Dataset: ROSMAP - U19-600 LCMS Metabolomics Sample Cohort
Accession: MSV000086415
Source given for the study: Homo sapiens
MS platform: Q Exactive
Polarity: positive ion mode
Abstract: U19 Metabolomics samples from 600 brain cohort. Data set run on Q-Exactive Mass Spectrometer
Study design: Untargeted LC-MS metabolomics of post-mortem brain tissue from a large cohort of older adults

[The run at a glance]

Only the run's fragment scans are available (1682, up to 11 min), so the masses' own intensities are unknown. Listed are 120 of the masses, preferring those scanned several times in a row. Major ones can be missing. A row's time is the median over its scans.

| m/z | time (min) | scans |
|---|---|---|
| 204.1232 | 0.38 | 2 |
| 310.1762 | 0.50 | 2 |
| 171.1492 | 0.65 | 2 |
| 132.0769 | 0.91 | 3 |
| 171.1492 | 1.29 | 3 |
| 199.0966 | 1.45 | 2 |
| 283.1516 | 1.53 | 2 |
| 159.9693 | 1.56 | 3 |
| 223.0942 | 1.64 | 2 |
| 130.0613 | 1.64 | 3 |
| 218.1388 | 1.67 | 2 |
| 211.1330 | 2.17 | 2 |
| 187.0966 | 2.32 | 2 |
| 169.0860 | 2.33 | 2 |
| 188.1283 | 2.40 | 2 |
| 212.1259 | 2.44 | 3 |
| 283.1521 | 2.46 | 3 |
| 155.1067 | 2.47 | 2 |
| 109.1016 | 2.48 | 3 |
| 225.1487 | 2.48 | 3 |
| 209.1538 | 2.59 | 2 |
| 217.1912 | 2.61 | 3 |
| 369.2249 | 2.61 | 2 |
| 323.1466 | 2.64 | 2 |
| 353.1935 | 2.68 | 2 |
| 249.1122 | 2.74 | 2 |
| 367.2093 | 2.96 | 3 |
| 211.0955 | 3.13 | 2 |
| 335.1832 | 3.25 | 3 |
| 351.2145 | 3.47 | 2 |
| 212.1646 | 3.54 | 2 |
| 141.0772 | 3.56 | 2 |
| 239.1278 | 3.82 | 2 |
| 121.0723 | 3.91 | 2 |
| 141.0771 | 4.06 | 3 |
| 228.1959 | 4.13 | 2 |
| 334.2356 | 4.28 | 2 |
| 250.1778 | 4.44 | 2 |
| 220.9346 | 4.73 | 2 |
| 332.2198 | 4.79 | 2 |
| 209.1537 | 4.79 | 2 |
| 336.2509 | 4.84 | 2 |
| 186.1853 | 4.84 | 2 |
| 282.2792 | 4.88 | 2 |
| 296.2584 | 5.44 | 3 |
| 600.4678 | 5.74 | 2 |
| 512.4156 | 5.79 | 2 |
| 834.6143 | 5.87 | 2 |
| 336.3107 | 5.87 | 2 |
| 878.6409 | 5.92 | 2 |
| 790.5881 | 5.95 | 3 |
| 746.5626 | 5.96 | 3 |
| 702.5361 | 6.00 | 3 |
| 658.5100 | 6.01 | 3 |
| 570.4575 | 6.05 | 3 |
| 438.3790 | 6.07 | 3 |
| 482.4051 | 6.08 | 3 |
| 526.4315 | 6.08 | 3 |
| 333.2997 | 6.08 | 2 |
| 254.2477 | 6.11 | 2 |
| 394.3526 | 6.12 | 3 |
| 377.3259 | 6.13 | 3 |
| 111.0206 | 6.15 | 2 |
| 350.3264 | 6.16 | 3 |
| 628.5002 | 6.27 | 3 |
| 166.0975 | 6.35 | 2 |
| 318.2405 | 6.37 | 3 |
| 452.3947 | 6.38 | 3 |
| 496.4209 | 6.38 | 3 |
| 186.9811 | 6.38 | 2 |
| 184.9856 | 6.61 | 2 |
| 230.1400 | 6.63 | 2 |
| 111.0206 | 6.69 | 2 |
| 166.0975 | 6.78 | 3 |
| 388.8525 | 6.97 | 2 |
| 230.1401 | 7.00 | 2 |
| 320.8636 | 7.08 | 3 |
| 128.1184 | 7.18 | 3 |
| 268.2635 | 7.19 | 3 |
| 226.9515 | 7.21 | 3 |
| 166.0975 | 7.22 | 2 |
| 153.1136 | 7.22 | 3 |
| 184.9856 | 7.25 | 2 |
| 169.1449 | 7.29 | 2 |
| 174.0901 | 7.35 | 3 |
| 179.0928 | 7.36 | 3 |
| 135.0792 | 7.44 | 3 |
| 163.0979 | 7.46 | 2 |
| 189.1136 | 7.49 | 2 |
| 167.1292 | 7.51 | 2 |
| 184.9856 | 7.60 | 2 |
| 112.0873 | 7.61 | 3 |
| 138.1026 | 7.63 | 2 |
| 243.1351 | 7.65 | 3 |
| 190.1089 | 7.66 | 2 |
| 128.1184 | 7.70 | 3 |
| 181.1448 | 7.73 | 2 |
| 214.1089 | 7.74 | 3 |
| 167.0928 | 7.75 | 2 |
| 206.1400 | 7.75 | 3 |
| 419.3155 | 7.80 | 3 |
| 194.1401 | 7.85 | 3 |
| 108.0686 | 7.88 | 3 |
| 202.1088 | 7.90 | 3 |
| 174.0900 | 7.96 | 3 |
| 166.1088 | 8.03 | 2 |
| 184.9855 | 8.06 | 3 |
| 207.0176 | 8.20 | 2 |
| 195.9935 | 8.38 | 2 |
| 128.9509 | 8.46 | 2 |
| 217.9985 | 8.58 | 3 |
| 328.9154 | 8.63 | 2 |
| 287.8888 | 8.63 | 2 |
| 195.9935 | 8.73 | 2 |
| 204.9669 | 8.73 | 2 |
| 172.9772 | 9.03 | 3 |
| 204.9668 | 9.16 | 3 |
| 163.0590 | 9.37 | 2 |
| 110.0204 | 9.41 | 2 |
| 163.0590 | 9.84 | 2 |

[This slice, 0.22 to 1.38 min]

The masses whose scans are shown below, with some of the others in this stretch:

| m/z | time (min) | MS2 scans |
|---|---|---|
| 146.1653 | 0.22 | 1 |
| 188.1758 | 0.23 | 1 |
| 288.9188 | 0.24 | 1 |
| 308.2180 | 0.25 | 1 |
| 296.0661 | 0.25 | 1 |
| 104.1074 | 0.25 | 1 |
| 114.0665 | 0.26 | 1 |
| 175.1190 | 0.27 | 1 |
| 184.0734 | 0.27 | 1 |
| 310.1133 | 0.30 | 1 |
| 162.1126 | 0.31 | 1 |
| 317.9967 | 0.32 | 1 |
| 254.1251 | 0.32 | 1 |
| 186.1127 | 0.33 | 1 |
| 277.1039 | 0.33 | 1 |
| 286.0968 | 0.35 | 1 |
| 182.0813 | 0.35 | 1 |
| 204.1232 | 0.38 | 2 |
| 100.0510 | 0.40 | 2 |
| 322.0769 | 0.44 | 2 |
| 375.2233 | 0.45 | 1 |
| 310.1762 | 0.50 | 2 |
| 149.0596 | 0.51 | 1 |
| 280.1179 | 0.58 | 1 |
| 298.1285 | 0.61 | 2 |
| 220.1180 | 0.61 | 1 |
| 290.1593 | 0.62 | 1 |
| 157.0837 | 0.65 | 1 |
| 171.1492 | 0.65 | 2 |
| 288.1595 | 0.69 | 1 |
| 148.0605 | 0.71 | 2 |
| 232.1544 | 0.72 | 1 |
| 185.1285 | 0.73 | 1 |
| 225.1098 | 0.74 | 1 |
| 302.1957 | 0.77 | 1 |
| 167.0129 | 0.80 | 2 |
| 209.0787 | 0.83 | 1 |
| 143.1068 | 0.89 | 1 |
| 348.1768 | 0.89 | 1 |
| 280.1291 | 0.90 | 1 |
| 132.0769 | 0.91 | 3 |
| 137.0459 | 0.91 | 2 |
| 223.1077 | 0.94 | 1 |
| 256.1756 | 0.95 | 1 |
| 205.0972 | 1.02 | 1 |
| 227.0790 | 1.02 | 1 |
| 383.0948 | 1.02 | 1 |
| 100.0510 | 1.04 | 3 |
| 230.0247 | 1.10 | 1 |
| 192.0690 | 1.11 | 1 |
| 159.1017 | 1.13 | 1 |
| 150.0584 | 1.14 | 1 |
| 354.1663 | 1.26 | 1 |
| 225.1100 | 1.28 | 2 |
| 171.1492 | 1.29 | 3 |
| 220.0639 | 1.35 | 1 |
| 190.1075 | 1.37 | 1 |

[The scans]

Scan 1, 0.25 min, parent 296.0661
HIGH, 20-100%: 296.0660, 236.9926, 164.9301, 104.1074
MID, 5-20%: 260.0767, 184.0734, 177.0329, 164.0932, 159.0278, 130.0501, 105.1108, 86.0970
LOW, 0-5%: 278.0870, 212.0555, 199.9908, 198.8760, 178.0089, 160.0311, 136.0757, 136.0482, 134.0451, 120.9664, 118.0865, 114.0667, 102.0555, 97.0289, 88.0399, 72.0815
Losses from the precursor: C3H9N to 236.9926. Small ions: 164.0932 C7H10N5+, 130.0501 C5H8NO3+, 104.1074 C5H14NO+, 86.0970 C5H12N+.

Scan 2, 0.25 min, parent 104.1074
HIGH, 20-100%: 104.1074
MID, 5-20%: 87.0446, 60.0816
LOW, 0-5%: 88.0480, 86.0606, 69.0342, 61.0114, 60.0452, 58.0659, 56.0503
Ion formula C5H14NO+; adduct and structure open.

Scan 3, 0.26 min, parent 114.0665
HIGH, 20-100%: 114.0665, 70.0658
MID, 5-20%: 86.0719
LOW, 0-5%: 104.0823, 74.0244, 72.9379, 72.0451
Ion formula C4H8N3O+; adduct and structure open.

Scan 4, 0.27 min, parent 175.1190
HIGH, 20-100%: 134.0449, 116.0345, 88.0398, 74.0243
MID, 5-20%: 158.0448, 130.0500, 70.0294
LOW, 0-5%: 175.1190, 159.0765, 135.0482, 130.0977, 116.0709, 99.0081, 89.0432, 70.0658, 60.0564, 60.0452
Ion formula C6H15N4O2+; adduct and structure open.

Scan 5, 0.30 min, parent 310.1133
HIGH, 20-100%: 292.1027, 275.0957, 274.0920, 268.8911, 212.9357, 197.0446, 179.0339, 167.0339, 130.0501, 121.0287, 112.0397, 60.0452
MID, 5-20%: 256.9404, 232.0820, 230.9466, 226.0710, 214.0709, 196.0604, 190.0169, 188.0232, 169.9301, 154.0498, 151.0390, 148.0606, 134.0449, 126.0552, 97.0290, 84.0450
Tentatively N-acetylneuraminate, CC(=O)NC1C(O)CC(O)(C(=O)O)OC1C(O)C(O)CO (C11H19NO9, [M+H]+). (p = 0.64). Class: Organooxygen compounds.
Ranked candidates for C11H19NO9 [M+H]+: N-acetylneuraminate, CC(=O)NC1C(O)CC(O)(C(=O)O)OC1C(O)C(O)CO: 0.64; Aceneuramic acid, CC(=O)NC(C(O)CC(=O)C(=O)O)C(O)C(O)C(O)CO: 0.06; something else: 0.30
Assigned peaks: 232.0820 C9H14NO6+ (loss of C2H6O3); 226.0710 C10H12NO5+; 214.0709 C9H12NO5+; 197.0446 C9H9O5+; 196.0604 C9H10NO4+; 179.0339 C9H7O4+; 167.0339 C8H7O4+; 154.0498 C7H8NO3+; 151.0390 C8H7O3+; 148.0606 C5H10NO4+; 134.0449 C4H8NO4+; 130.0501 C5H8NO3+; 126.0552 C6H8NO2+; 121.0287 C7H5O2+; 112.0397 C5H6NO2+; 97.0290 C5H5O2+; 84.0450 C4H6NO+; 60.0452 C2H6NO+

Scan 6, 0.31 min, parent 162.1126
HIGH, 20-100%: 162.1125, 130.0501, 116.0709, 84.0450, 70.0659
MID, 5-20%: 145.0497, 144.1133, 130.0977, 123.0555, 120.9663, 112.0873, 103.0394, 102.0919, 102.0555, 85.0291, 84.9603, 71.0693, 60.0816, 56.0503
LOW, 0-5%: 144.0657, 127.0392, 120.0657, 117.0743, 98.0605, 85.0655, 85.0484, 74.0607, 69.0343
Ion formula C7H16NO3+; adduct and structure open. A better scan would help confirm this. (p = 0.97).
Assigned peaks: 162.1125 precursor; 120.0657 C4H10NO3+ (loss of C3H6); 116.0709 C5H10NO2+ (loss of C2H6O); 103.0394 C4H7O3+ (loss of C3H9N); 102.0919 C5H12NO+ (loss of C2H4O2); 102.0555 C4H8NO2+ (loss of C3H8O); 85.0655 C5H9O+ (loss of C2H7NO2); 85.0291 C4H5O2+; 84.0450 C4H6NO+; 70.0659 C4H8N+ (loss of C3H8O3); 69.0343 C4H5O+; 60.0816 C3H10N+; 56.0503 C3H6N+

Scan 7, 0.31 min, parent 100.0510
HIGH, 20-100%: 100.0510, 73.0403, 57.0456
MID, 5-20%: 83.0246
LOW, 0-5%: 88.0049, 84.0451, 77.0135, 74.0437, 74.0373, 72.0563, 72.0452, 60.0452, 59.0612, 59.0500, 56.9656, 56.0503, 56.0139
Ion C3H6N3O+, likely [M+H]+ of C3H5N3O; structure open. (p = 0.96).
Ranked candidates for C3H5N3O [M+H]+: cyanomethylurea, N#CCNC(N)=O: 0.16; 5-amino-1H-imidazol-4-ol, Nc1[nH]cnc1O: 0.07; N=C1OC(=N)C1N (in silico): 0.06; 4-amino-1,3-dihydroimidazol-2-one, Nc1c[nH]c(=O)[nH]1: 0.05; 2,5-dihydro-1H-1,3,5-triazin-6-one, O=C1NC=NCN1: 0.05; something else: 0.61
Assigned peaks: 100.0510 precursor; 83.0246 C3H3N2O+ (loss of NH3); 73.0403 C2H5N2O+ (loss of HCN); 57.0456 C2H5N2+ (loss of HNCO); 56.0139 C2H2NO+ (loss of CH4N2)

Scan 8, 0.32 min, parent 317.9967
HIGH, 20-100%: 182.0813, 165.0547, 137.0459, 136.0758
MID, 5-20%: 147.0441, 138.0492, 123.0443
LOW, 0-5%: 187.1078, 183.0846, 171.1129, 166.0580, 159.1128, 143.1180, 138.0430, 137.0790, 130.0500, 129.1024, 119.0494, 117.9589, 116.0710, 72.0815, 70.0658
Unassigned.

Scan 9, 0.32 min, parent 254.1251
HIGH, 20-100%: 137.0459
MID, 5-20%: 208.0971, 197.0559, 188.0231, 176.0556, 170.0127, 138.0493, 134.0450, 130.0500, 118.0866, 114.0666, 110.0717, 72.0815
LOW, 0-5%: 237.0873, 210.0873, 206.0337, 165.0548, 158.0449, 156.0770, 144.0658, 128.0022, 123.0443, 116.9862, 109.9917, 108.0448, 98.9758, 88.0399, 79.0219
Small ions: 137.0459 C5H5N4O+, 118.0866 C5H12NO2+, 114.0666 C4H8N3O+, 110.0717 C5H8N3+, 72.0815 C4H10N+. Candidate ion formulas, none certain: C10H16N5O3+, score 0.40.

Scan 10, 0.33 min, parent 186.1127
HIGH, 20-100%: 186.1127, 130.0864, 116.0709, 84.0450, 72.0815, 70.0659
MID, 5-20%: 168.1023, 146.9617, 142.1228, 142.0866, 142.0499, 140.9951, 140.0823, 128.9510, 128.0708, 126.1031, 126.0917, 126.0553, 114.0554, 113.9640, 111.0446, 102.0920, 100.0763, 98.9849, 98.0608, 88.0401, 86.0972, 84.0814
Ion C9H16NO3+, likely [M+H]+ of C9H15NO3; structure open. (p = 0.81).
Assigned peaks: 186.1127 precursor; 168.1023 C9H14NO2+ (loss of H2O); 142.1228 C8H16NO+ (loss of CO2); 142.0866 C7H12NO2+ (loss of C2H4O); 142.0499 C6H8NO3+ (loss of C3H8); 130.0864 C6H12NO2+ (loss of C3H4O); 128.0708 C6H10NO2+ (loss of C3H6O); 126.0917 C7H12NO+ (loss of C2H4O2); 126.0553 C6H8NO2+ (loss of C3H8O); 116.0709 C5H10NO2+ (loss of C4H6O); 114.0554 C5H8NO2+ (loss of C4H8O); 111.0446 C6H7O2+ (loss of C3H9NO); 102.0920 C5H12NO+ (loss of C4H4O2); 100.0763 C5H10NO+ (loss of C4H6O2); 98.0608 C5H8NO+ (loss of C4H8O2); 88.0401 C3H6NO2+ (loss of C6H10O); 86.0972 C5H12N+; 84.0814 C5H10N+; 84.0450 C4H6NO+; 72.0815 C4H10N+; 70.0659 C4H8N+

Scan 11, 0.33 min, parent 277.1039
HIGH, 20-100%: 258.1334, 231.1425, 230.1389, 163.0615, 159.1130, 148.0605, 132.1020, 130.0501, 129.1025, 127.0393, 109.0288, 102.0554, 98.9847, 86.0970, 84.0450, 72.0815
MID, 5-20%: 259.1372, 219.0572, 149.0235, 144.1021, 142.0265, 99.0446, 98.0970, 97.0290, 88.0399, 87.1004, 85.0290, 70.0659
Ion C10H17N2O7+, likely [M+H]+ of C10H16N2O7; structure open. (p = 0.75). Class: Carboxylic acids and derivatives.
Ranked candidates for C10H16N2O7 [M+H]+: .gamma.-Glutamyl-L-glutamic Acid, NC(CCC(=O)NC(CCC(=O)O)C(=O)O)C(=O)O: 0.19; Glu-glu, NC(CCC(=O)O)C(=O)NC(CCC(=O)O)C(=O)O: 0.04; something else: 0.77
Assigned peaks: 163.0615 C6H11O5+; 159.1130 C7H15N2O2+; 149.0235 C8H5O3+; 148.0605 C5H10NO4+; 144.1021 C7H14NO2+; 142.0265 C6H6O4+•; 132.1020 C6H14NO2+; 130.0501 C5H8NO3+; 129.1025 C6H13N2O+; 127.0393 C6H7O3+; 109.0288 C6H5O2+; 102.0554 C4H8NO2+; 99.0446 C5H7O2+; 98.0970 C6H12N+; 97.0290 C5H5O2+; 88.0399 C3H6NO2+; 86.0970 C5H12N+; 85.0290 C4H5O2+; 84.0450 C4H6NO+; 72.0815 C4H10N+; 70.0659 C4H8N+

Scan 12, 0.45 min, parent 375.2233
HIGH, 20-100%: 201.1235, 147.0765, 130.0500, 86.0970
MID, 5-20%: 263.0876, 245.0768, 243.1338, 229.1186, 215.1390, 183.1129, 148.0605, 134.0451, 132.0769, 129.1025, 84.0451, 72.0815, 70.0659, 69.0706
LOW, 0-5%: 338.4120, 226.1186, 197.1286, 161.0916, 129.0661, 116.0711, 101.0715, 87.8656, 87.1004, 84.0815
Ion C16H31N4O6+, likely [M+H]+ of C16H30N4O6; structure open. (p = 0.90).
Assigned peaks: 245.0768 C9H13N2O6+; 229.1186 C10H17N2O4+; 215.1390 C10H19N2O3+; 201.1235 C9H17N2O3+; 197.1286 C10H17N2O2+; 183.1129 C9H15N2O2+; 148.0605 C5H10NO4+; 147.0765 C5H11N2O3+; 134.0451 C4H8NO4+; 132.0769 C4H10N3O2+; 130.0500 C5H8NO3+; 129.1025 C6H13N2O+; 129.0661 C5H9N2O2+; 101.0715 C4H9N2O+; 86.0970 C5H12N+; 84.0815 C5H10N+; 84.0451 C4H6NO+; 72.0815 C4H10N+; 70.0659 C4H8N+; 69.0706 C5H9+

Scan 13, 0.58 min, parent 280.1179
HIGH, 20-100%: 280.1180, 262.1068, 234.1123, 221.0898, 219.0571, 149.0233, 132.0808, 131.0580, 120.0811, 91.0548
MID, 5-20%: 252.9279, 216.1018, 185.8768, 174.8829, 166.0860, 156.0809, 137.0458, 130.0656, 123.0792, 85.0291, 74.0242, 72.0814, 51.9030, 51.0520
Ion formula C14H18NO5+; adduct and structure open. (p = 0.97).
Assigned peaks: 280.1180 precursor; 234.1123 C13H16NO3+ (loss of CH2O2); 216.1018 C13H14NO2+ (loss of CH2O2 + H2O); 166.0860 C9H12NO2+; 156.0809 C11H10N+; 149.0233 C8H5O3+; 137.0458 C4H9O5+; 132.0808 C9H10N+; 130.0656 C9H8N+; 120.0811 C8H10N+; 91.0548 C7H7+; 85.0291 C4H5O2+; 74.0242 C2H4NO2+; 72.0814 C4H10N+

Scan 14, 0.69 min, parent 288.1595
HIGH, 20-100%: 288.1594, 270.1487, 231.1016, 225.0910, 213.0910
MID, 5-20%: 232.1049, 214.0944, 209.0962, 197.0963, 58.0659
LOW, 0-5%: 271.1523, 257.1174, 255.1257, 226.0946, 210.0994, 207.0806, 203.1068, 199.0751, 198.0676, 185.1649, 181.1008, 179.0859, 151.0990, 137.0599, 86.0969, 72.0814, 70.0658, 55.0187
[M+H]+ of C17H21NO3; a weak lead is galanthamine, COc1ccc2c3c1OC1CC(O)C=CC31CCN(C)C2 or something close to it. (p = 0.69). Class: Amaryllidaceae alkaloids.
Ranked candidates for C17H21NO3 [M+H]+: galanthamine, COc1ccc2c3c1OC1CC(O)C=CC31CCN(C)C2: 0.44; COc1ccc2c3c1OC1C(O)C=CCC31CCN(C)C2: 0.04; COc1ccc2c3c1OC1CC(O)C=C(CN(C)C2)C31C (in silico): 0.03; something else: 0.49
Assigned peaks: 288.1594 precursor; 231.1016 C14H15O3+ (loss of C3H7N); 225.0910 C15H13O2+; 213.0910 C14H13O2+ (loss of C3H9NO); 209.0962 C15H13O+; 203.1068 C13H15O2+ (loss of C4H7NO); 199.0751 C13H11O2+ (loss of C4H11NO); 197.0963 C14H13O+ (loss of C3H9NO2); 86.0969 C5H12N+; 58.0659 C3H8N+

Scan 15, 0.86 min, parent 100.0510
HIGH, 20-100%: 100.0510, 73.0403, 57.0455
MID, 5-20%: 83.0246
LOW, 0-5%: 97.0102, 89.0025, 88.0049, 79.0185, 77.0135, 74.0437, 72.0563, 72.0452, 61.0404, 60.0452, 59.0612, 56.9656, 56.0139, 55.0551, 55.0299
Ion C3H6N3O+, likely [M+H]+ of C3H5N3O; structure open. (p = 0.96).
Ranked candidates for C3H5N3O [M+H]+: cyanomethylurea, N#CCNC(N)=O: 0.16; 5-amino-1H-imidazol-4-ol, Nc1[nH]cnc1O: 0.07; N=C1OC(=N)C1N (in silico): 0.06; 4-amino-1,3-dihydroimidazol-2-one, Nc1c[nH]c(=O)[nH]1: 0.05; 2,5-dihydro-1H-1,3,5-triazin-6-one, O=C1NC=NCN1: 0.05; something else: 0.61
Assigned peaks: 100.0510 precursor; 83.0246 C3H3N2O+ (loss of NH3); 73.0403 C2H5N2O+ (loss of HCN); 57.0455 C2H5N2+ (loss of HNCO); 56.0139 C2H2NO+ (loss of CH4N2)

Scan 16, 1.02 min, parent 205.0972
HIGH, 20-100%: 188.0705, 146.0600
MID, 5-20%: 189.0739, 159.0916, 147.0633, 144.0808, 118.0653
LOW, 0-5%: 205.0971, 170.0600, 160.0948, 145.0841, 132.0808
Ion formula C11H13N2O2+; adduct and structure open. (p = 1.00).
Assigned peaks: 205.0971 precursor; 188.0705 C11H10NO2+ (loss of NH3); 159.0916 C10H11N2+ (loss of CH2O2); 146.0600 C9H8NO+ (loss of C2H5NO); 144.0808 C10H10N+ (loss of CH3NO2); 132.0808 C9H10N+ (loss of C2H3NO2); 118.0653 C8H8N+ (loss of C3H5NO2)

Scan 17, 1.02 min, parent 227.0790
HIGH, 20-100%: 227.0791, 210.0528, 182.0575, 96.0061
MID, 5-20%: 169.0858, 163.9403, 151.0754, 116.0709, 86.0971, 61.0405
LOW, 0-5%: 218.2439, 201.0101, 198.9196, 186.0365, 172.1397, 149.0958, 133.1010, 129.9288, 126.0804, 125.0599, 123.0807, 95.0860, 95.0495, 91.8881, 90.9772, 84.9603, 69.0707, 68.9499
Tentatively Tryptophan, NC(Cc1c[nH]c2ccccc12)C(=O)O (C11H12N2O2, [M+Na]+). (p = 0.55). Class: Indoles and derivatives.
Ranked candidates for C11H12N2O2 [M+Na]+: Tryptophan, NC(Cc1c[nH]c2ccccc12)C(=O)O: 0.55; Isotryptophan, NC(Cc1cc2ccccc2[nH]1)C(=O)O: 0.04; something else: 0.41
Assigned peaks: 227.0791 precursor; 210.0528 C11H9NNaO2+ (loss of NH3); 182.0575 C10H9NNaO+ (loss of CH3NO); 169.0858 C10H12NNa+•; 151.0754 C9H11O2+ (loss of C2HN2Na); 125.0599 C7H9O2+; 123.0807 C8H11O+; 116.0709 C5H10NO2+; 96.0061 C2H3NNaO2+; 95.0860 C7H11+; 95.0495 C6H7O+; 69.0707 C5H9+

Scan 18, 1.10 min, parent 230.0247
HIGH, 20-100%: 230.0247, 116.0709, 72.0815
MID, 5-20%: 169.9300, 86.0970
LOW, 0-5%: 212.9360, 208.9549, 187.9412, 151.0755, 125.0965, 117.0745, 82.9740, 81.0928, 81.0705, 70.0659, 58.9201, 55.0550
Likely N-acetyl-dl-methionine, CSCCC(NC(C)=O)C(=O)O (C7H13NO3S, [M+K]+). (p = 0.84). Class: Carboxylic acids and derivatives. Another ion of the same compound would help confirm this.
Assigned peaks: 230.0247 precursor; 116.0709 C5H10NO2+; 86.0970 C5H12N+; 72.0815 C4H10N+; 70.0659 C4H8N+

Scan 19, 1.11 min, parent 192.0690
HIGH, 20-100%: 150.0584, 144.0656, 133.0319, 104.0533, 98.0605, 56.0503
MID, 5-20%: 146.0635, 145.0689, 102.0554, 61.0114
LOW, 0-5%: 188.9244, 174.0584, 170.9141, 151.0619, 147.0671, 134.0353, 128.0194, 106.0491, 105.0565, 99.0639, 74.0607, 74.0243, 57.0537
Appears at about the same time as scan 18, and together they fit one molecule, C7H13NO3S, as [M+K]+ there and [M+H]+ here. Neutral formula C7H13NO3S ([M+H]+); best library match N-acetyl-dl-methionine, SMILES S(C)CCC(NC(C)=O)C(=O)O. Alternative with the same formula: CCCC(=O)NC(CS)C(=O)O. Belongs to Carboxylic acids and derivatives.
Assigned peaks: 174.0584 C7H12NO2S+ (loss of H2O); 150.0584 C5H12NO2S+ (loss of C2H2O); 146.0635 C6H12NOS+ (loss of CH2O2); 144.0656 C6H10NO3+ (loss of CH4S); 133.0319 C5H9O2S+ (loss of C2H5NO); 104.0533 C4H10NS+ (loss of C3H4O3); 102.0554 C4H8NO2+ (loss of C3H6OS); 98.0605 C5H8NO+ (loss of C2H6O2S); 74.0243 C2H4NO2+; 61.0114 C2H5S+; 56.0503 C3H6N+

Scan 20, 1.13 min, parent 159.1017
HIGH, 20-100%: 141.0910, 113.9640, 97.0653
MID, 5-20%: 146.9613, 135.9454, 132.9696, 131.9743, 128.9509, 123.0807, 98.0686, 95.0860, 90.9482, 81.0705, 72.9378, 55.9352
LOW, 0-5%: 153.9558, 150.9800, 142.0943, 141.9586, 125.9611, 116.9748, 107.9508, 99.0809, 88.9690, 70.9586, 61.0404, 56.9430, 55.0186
Ion C8H15O3+, likely [M+H]+ of C8H14O3; structure open. (p = 0.94).
Assigned peaks: 141.0910 C8H13O2+ (loss of H2O); 123.0807 C8H11O+ (loss of 2 H2O); 99.0809 C6H11O+ (loss of C2H4O2); 97.0653 C6H9O+ (loss of C2H6O2); 95.0860 C7H11+ (loss of CH2O2 + H2O); 81.0705 C6H9+ (loss of C2H6O3)

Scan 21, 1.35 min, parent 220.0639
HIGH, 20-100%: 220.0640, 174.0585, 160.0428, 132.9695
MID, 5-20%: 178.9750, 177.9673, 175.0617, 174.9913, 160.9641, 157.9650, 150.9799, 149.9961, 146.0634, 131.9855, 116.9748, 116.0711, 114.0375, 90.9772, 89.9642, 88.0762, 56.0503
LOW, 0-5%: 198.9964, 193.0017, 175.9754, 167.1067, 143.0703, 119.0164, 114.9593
Ion C8H14NO4S+, likely [M+H]+ of C8H13NO4S; structure open. (p = 0.96).
Assigned peaks: 220.0640 precursor; 174.0585 C7H12NO2S+ (loss of CH2O2); 160.0428 C6H10NO2S+ (loss of C2H4O2); 146.0634 C6H12NOS+ (loss of C2H2O3); 116.0711 C5H10NO2+; 114.0375 C5H8NS+; 89.9642 CNO2S+; 88.0762 C4H10NO+; 56.0503 C3H6N+

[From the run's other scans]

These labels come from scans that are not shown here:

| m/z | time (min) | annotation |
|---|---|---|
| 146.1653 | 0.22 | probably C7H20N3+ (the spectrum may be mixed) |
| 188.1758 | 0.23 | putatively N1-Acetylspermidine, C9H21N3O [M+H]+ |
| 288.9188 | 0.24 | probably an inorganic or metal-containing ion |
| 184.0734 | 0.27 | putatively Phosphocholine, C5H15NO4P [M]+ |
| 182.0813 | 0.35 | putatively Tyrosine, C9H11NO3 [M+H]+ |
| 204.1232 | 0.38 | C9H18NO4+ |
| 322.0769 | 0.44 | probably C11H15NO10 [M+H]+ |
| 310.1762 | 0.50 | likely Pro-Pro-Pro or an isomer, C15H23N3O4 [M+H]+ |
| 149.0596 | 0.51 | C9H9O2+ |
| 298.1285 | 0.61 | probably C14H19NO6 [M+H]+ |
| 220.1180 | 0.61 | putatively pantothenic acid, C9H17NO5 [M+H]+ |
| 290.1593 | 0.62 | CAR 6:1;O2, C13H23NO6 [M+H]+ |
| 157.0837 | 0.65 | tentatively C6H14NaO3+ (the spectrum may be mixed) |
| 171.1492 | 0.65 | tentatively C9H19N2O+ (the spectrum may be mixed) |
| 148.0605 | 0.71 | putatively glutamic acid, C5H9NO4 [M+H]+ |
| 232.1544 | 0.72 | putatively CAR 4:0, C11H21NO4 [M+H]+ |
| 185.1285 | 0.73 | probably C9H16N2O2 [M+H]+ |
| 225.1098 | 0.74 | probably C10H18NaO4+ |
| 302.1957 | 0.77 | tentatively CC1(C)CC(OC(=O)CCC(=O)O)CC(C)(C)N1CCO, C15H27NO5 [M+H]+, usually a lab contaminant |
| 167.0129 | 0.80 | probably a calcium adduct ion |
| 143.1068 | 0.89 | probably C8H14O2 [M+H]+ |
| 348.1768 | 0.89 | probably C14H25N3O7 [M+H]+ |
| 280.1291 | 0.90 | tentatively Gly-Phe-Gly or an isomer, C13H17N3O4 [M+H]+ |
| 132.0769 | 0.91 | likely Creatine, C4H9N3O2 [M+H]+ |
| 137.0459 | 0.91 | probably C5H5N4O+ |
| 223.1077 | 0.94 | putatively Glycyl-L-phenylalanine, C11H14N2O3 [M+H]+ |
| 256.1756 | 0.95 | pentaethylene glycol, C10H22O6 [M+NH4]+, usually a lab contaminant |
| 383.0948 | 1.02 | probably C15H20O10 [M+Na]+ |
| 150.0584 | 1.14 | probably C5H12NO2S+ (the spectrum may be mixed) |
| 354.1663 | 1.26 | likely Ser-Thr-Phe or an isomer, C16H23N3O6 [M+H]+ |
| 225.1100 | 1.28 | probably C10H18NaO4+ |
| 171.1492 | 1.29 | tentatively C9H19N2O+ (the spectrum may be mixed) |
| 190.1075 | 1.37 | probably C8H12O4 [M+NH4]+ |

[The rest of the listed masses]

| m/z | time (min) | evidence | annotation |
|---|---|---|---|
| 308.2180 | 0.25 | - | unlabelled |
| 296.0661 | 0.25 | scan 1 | unlabelled |
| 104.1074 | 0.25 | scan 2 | probably C5H14NO+ |
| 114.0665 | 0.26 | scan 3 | probably C4H8N3O+ |
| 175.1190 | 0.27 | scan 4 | probably C6H15N4O2+ |
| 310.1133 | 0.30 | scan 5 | tentatively N-acetylneuraminate, C11H19NO9 [M+H]+ |
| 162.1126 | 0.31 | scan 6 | probably C7H16NO3+ |
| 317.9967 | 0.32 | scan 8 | unlabelled |
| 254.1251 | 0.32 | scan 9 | unlabelled |
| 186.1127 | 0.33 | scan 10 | probably C9H15NO3 [M+H]+ |
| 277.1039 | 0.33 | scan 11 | probably C10H16N2O7 [M+H]+ |
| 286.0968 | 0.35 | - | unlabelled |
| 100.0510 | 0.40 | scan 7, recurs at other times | probably C3H5N3O [M+H]+ (perhaps background, or a peak's tail) |
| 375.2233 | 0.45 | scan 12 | probably C16H30N4O6 [M+H]+ |
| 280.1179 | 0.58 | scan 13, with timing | probably [M+H-H2O]+ of the molecule that gives 298.1285 (C14H19NO6) |
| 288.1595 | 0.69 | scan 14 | tentatively galanthamine or an isomer, C17H21NO3 [M+H]+ |
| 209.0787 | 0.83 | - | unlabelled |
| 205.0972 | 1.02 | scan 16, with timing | probably [M+H]+ of the molecule that gives 227.0790 (tentatively Tryptophan) |
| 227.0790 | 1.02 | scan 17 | tentatively Tryptophan, C11H12N2O2 [M+Na]+ |
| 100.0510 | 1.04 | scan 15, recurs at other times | probably C3H5N3O [M+H]+ (perhaps background, or a peak's tail) |
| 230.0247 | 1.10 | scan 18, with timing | probably [M+K]+ of the molecule that gives 192.0690 (putatively N-acetyl-dl-methionine or an isomer) |
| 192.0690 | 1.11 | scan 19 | putatively N-acetyl-dl-methionine or an isomer, C7H13NO3S [M+H]+ |
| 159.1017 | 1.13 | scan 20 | probably C8H14O3 [M+H]+ |
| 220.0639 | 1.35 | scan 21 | probably C8H13NO4S [M+H]+ |

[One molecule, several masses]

- At 0.61 min, 2 masses probably come from one molecule, C14H19NO6: 298.1285 [M+H]+ and 280.1179 [M+H-H2O]+.
- At 1.02 min, 2 masses probably come from one molecule, tentatively Tryptophan (C11H12N2O2): 227.0790 [M+Na]+ and 205.0972 [M+H]+.
- At 1.11 min, 2 masses probably come from one molecule, putatively N-acetyl-dl-methionine or an isomer (C7H13NO3S): 192.0690 [M+H]+ and 230.0247 [M+K]+.